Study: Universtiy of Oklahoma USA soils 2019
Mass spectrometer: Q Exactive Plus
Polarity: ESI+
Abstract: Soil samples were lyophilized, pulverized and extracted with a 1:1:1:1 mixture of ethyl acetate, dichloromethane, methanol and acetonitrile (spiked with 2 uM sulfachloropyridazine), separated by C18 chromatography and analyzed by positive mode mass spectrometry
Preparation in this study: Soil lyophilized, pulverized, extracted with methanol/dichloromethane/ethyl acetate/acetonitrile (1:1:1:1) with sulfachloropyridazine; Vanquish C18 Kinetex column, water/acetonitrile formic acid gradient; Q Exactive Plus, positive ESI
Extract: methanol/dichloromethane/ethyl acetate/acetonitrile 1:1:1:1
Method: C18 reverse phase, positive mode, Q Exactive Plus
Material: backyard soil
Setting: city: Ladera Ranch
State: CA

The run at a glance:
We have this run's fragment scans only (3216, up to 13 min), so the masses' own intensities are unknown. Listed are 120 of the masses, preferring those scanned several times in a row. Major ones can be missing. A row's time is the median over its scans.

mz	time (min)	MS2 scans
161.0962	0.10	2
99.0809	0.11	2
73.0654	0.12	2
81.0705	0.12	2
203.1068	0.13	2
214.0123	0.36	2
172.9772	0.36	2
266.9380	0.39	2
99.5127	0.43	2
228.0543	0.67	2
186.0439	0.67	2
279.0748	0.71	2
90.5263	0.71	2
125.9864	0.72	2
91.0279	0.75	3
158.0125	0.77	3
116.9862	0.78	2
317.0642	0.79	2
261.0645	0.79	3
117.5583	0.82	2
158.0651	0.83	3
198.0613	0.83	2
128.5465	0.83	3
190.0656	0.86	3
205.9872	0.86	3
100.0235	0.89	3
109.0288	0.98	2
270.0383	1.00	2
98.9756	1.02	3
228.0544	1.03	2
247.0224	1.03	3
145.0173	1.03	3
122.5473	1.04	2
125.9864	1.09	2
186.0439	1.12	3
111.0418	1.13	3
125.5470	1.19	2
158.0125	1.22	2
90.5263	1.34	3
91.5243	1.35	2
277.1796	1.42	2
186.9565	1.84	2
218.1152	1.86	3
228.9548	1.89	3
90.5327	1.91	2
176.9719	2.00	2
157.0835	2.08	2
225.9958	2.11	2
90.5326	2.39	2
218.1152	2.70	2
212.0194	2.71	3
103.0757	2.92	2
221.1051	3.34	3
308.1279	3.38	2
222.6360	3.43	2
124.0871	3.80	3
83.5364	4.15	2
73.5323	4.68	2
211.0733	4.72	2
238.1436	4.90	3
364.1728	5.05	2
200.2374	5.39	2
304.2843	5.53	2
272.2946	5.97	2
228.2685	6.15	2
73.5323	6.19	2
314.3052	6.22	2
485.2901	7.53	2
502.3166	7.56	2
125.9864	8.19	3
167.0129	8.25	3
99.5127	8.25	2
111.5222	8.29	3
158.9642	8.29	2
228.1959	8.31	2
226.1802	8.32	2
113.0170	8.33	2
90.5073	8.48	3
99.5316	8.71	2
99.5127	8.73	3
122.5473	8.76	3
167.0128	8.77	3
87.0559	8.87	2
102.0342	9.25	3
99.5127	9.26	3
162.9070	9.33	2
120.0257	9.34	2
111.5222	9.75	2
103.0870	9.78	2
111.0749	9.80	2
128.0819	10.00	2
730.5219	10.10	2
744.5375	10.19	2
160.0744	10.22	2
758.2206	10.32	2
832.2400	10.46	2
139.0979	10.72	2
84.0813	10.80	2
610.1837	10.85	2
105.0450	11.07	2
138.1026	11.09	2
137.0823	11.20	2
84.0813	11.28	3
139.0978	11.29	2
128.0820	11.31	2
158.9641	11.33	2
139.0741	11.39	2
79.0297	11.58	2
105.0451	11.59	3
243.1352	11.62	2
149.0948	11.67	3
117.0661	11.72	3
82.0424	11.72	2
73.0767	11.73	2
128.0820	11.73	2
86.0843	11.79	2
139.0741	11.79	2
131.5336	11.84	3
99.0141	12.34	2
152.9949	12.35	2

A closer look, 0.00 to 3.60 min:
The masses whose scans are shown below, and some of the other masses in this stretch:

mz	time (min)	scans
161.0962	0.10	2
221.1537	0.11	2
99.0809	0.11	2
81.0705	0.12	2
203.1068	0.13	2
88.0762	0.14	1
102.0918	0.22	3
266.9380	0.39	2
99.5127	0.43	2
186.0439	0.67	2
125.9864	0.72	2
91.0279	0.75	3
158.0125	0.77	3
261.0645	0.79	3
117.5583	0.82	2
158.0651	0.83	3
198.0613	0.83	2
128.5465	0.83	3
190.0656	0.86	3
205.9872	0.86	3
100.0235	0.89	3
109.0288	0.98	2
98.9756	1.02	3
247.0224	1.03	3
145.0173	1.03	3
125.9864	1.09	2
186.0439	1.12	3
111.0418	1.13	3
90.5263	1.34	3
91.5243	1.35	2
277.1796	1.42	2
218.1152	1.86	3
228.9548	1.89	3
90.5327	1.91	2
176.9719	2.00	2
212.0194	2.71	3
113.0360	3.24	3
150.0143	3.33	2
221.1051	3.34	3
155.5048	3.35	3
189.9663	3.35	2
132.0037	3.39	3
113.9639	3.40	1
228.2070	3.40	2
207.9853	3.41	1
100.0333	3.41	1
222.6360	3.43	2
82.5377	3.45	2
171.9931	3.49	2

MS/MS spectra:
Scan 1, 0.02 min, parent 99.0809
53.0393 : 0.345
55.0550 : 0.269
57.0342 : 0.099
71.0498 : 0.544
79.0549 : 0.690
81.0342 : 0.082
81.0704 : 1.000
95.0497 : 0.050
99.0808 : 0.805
Ion formula C6H11O+; adduct and structure open. Estimated probability 1.00. Class: Organooxygen compounds.
Fragment ions:
m/z 53.0393 C4H5+ (C2H6O lost)
m/z 55.0550 C4H7+ (C2H4O lost)
m/z 57.0342 C3H5O+ (C3H6 lost)
m/z 71.0498 C4H7O+ (C2H4 lost)
m/z 81.0704 C6H9+ (H2O lost)
m/z 99.0808 C6H11O+ precursor

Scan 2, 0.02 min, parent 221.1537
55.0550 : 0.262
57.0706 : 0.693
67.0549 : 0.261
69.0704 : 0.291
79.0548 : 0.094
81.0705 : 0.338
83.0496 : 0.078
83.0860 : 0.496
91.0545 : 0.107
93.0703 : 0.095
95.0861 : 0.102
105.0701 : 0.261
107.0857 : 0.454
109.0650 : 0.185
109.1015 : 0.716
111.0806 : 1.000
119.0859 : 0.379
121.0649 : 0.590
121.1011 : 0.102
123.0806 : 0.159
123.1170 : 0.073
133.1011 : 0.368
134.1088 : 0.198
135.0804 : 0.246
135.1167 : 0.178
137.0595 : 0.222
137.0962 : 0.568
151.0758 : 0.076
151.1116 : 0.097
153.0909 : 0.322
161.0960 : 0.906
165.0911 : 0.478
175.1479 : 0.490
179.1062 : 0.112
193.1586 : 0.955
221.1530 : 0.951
Ion formula C14H21O2+; adduct and structure open. Estimated probability 1.00.
Fragment ions:
m/z 55.0550 C4H7+ (C10H14O2 lost)
m/z 57.0706 C4H9+ (C10H12O2 lost)
m/z 67.0549 C5H7+ (C9H14O2 lost)
m/z 69.0704 C5H9+ (C9H12O2 lost)
m/z 79.0548 C6H7+ (C8H14O2 lost)
m/z 81.0705 C6H9+ (C8H12O2 lost)
m/z 83.0496 C5H7O+ (C9H14O lost)
m/z 83.0860 C6H11+ (C8H10O2 lost)
m/z 91.0545 C7H7+ (C7H14O2 lost)
m/z 93.0703 C7H9+ (C7H12O2 lost)
m/z 95.0861 C7H11+ (C7H10O2 lost)
m/z 105.0701 C8H9+ (C6H12O2 lost)
m/z 107.0857 C8H11+ (C6H10O2 lost)
m/z 109.0650 C7H9O+ (C7H12O lost)
m/z 109.1015 C8H13+ (C6H8O2 lost)
m/z 111.0806 C7H11O+ (C7H10O lost)
m/z 119.0859 C9H11+ (C5H10O2 lost)
m/z 121.0649 C8H9O+ (C6H12O lost)
m/z 121.1011 C9H13+ (C5H8O2 lost)
m/z 123.0806 C8H11O+ (C6H10O lost)
m/z 123.1170 C9H15+ (C5H6O2 lost)
m/z 133.1011 C10H13+ (C4H8O2 lost)
m/z 134.1088 C10H14+•
m/z 135.0804 C9H11O+ (C5H10O lost)
m/z 135.1167 C10H15+ (C4H6O2 lost)
m/z 137.0595 C8H9O2+ (C6H12 lost)
m/z 137.0962 C9H13O+ (C5H8O lost)
m/z 151.0758 C9H11O2+ (C5H10 lost)
m/z 151.1116 C10H15O+ (C4H6O lost)
m/z 153.0909 C9H13O2+ (C5H8 lost)
m/z 161.0960 C11H13O+ (C3H8O lost)
m/z 165.0911 C10H13O2+ (C4H8 lost)
m/z 175.1479 C13H19+ (CH2O2 lost)
m/z 179.1062 C11H15O2+ (C3H6 lost)
m/z 193.1586 C13H21O+ (CO lost)
m/z 221.1530 C14H21O2+ precursor

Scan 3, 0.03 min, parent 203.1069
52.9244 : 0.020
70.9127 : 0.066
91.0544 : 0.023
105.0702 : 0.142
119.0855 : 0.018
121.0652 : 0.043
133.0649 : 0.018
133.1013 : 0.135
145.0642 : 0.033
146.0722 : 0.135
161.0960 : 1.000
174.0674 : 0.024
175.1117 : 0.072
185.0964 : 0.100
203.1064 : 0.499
Ion formula C13H15O2+; adduct and structure open. Estimated probability 1.00.
Fragment ions:
m/z 105.0702 C8H9+ (C5H6O2 lost)
m/z 121.0652 C8H9O+ (C5H6O lost)
m/z 133.1013 C10H13+ (C3H2O2 lost)
m/z 146.0722 C10H10O+•
m/z 161.0960 C11H13O+ (C2H2O lost)
m/z 175.1117 C12H15O+ (CO lost)
m/z 185.0964 C13H13O+ (H2O lost)
m/z 203.1064 C13H15O2+ precursor

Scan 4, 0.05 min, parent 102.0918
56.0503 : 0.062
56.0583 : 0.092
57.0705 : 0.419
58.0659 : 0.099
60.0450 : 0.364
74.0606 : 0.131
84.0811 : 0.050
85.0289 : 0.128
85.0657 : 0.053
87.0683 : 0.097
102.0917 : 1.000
Ion formula C5H12NO+; adduct and structure open. Estimated probability 1.00.
Fragment ions:
m/z 56.0503 C3H6N+ (C2H6O lost)
m/z 57.0705 C4H9+ (CH3NO lost)
m/z 58.0659 C3H8N+ (C2H4O lost)
m/z 60.0450 C2H6NO+ (C3H6 lost)
m/z 74.0606 C3H8NO+ (C2H4 lost)
m/z 84.0811 C5H10N+ (H2O lost)
m/z 85.0657 C5H9O+ (NH3 lost)
m/z 102.0917 C5H12NO+ precursor

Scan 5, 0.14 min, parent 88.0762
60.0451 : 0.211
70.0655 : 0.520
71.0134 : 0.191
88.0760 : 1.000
C4H10NO+; most likely C4H9NO as [M+H]+. No structure assigned. Estimated probability 0.97.
Fragment ions:
m/z 60.0451 C2H6NO+ (C2H4 lost)
m/z 70.0655 C4H8N+ (H2O lost)
m/z 88.0760 C4H10NO+ precursor
Ranked candidates for C4H9NO [M+H]+:
32% 2-(1-Aziridinyl)ethanol, OCCN1CC1
6% pyrrolidin-3-ol, OC1CCNC1
5% 3-aminobutan-2-one, CC(=O)C(C)N
57% not listed

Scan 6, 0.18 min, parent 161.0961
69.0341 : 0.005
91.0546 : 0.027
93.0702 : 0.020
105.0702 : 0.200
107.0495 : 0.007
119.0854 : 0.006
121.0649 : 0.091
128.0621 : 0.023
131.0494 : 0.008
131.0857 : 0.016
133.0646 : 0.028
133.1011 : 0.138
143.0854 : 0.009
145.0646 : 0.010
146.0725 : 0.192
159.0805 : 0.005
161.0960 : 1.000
Ion formula C11H13O+; adduct and structure open. Estimated probability 1.00.
Fragment ions:
m/z 91.0546 C7H7+ (C4H6O lost)
m/z 93.0702 C7H9+ (C4H4O lost)
m/z 105.0702 C8H9+ (C3H4O lost)
m/z 121.0649 C8H9O+ (C3H4 lost)
m/z 128.0621 C10H8+•
m/z 131.0494 C9H7O+ (C2H6 lost)
m/z 131.0857 C10H11+ (CH2O lost)
m/z 133.0646 C9H9O+ (C2H4 lost)
m/z 133.1011 C10H13+ (CO lost)
m/z 143.0854 C11H11+ (H2O lost)
m/z 145.0646 C10H9O+ (CH4 lost)
m/z 146.0725 C10H10O+•
m/z 161.0960 C11H13O+ precursor

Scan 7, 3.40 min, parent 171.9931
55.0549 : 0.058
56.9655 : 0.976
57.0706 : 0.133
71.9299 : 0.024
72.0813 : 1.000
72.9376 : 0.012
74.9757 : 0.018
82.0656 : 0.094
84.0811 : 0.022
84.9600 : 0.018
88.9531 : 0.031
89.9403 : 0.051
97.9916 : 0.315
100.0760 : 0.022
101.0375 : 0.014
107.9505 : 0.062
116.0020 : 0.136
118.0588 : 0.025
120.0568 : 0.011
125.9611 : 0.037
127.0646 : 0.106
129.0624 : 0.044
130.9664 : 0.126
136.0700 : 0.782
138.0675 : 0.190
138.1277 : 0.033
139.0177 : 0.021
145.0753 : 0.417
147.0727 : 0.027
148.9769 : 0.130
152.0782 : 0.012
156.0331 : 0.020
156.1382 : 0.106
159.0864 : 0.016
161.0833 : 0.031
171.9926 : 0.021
Probably not a sample metabolite as such: iron adduct ion, FeC4H8N2O2+. Estimated probability 0.93.

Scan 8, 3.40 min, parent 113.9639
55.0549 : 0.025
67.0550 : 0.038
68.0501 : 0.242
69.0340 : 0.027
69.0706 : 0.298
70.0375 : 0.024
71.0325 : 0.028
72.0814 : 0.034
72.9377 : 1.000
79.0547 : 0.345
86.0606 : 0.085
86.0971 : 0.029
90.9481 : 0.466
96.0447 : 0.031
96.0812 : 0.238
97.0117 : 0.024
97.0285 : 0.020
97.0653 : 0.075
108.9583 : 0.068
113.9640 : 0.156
Probably not a sample metabolite as such: iron adduct ion, FeC2H4NO+. Estimated probability 0.97.

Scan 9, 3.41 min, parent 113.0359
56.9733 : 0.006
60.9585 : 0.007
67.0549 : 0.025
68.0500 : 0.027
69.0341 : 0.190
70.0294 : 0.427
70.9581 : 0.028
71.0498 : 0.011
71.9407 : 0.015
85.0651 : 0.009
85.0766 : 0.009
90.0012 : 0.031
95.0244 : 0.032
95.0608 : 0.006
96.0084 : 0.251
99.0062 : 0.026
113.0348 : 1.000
Tentatively Uracil, O=c1cc[nH]c(=O)[nH]1 (C4H4N2O2, [M+H]+). Estimated probability 0.52.
Fragment ions:
m/z 70.0294 C3H4NO+ (HNCO lost)
m/z 95.0244 C4H3N2O+ (H2O lost)
m/z 96.0084 C4H2NO2+ (NH3 lost)
m/z 113.0348 C4H5N2O2+ precursor
Ranked candidates for C4H4N2O2 [M+H]+:
52% Uracil, O=c1cc[nH]c(=O)[nH]1
48% not listed

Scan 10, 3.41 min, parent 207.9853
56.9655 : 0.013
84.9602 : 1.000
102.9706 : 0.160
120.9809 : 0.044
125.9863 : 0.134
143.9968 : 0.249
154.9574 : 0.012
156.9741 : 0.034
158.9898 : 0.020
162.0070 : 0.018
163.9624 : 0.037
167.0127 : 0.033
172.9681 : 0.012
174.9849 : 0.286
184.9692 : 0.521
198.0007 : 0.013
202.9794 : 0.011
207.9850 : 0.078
Likely inorganic or metal-containing ion. Estimated probability 0.80.

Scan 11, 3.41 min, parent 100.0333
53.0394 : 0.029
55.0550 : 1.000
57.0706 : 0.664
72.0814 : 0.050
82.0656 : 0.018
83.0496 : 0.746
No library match. No confident formula. Fragments with one fitting formula: 55.0550 C4H7+.

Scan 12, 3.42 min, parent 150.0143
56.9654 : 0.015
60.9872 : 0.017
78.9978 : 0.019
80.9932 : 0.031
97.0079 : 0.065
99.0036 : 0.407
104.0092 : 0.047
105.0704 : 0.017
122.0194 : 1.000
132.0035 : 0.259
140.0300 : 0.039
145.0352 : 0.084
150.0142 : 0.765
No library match. No confident formula. Mass differences fit H2O to 132.0035, CO to 122.0194.

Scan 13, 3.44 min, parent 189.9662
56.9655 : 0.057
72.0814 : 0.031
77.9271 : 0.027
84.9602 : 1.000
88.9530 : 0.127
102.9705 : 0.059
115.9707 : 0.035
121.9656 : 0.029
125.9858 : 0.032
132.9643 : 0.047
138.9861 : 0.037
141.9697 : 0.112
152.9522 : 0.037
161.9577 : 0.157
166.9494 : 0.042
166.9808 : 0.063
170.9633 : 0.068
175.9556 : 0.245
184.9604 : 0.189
Likely inorganic or metal-containing ion. Estimated probability 0.80.

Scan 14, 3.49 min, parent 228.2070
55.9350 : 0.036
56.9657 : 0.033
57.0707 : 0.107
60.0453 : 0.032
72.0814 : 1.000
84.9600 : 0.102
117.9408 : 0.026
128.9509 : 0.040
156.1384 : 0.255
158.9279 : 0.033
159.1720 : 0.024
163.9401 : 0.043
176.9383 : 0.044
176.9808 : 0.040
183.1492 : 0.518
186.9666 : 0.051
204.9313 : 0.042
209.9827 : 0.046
Ion formula probably C12H26N3O+. This spectrum alone may not be enough to confirm it. Estimated probability 0.76.
Fragment ions:
m/z 57.0707 C4H9+ (C8H17N3O lost)
m/z 72.0814 C4H10N+ (C8H16N2O lost)
m/z 156.1384 C9H18NO+ (C3H8N2 lost)
m/z 183.1492 C10H19N2O+ (C2H7N lost)

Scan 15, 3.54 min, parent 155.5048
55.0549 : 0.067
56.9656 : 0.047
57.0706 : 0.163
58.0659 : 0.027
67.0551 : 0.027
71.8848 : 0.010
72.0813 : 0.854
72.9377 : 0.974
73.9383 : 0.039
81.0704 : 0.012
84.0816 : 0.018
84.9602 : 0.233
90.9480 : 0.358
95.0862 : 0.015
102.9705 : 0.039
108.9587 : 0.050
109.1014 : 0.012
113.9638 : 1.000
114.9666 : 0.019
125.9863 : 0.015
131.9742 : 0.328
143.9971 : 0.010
Likely inorganic or metal-containing ion. This scan alone may not settle the call. Estimated probability 0.78.

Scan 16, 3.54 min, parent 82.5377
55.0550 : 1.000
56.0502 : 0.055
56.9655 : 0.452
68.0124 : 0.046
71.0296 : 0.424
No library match. No confident formula.

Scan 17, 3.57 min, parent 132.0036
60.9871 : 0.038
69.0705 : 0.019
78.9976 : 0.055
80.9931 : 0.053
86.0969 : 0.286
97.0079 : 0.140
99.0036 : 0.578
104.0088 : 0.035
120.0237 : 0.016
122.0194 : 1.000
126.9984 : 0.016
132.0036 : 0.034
Probably not a sample metabolite as such: magnesium adduct ion, MgC4H5O2Na+. Estimated probability 0.94.

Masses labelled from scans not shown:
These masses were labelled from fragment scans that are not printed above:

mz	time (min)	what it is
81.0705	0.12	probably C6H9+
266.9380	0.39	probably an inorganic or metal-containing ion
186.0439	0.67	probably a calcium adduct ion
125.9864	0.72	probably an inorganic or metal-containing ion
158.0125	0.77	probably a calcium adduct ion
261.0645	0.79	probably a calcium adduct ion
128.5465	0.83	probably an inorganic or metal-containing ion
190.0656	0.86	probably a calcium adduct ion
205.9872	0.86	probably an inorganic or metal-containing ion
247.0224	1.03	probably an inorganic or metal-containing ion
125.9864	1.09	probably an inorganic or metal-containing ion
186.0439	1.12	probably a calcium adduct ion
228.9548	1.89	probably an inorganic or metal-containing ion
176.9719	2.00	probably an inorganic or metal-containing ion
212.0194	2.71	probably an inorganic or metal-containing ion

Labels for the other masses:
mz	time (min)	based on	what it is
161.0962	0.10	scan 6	C11H13O+
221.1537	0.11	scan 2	C14H21O2+
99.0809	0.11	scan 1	C6H11O+
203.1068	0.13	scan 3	C13H15O2+
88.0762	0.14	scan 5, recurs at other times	probably C4H9NO [M+H]+ (perhaps background, or a peak's tail)
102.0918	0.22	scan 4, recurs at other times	C5H12NO+ (perhaps background, or a peak's tail)
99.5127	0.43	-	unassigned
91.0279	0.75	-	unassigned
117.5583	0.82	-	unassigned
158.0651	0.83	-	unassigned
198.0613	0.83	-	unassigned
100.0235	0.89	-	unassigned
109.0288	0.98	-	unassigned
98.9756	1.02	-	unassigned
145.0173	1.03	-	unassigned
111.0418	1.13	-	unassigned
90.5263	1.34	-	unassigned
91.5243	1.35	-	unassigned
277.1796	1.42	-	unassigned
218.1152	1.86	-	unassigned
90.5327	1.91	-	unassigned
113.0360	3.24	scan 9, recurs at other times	tentatively Uracil, C4H4N2O2 [M+H]+ (perhaps background, or a peak's tail)
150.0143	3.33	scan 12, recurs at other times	unassigned (perhaps background, or a peak's tail)
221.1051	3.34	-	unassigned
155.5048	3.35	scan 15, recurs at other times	probably an inorganic or metal-containing ion (perhaps background, or a peak's tail)
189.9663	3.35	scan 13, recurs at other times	probably an inorganic or metal-containing ion (perhaps background, or a peak's tail)
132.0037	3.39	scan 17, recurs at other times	probably a magnesium adduct ion (perhaps background, or a peak's tail)
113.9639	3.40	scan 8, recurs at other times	probably an iron adduct ion (perhaps background, or a peak's tail)
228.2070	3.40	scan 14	tentatively C12H26N3O+
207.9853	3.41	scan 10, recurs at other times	probably an inorganic or metal-containing ion (perhaps background, or a peak's tail)
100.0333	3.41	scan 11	unassigned
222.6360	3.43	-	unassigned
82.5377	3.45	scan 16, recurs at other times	unassigned (perhaps background, or a peak's tail)
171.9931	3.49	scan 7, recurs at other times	probably an iron adduct ion (perhaps background, or a peak's tail)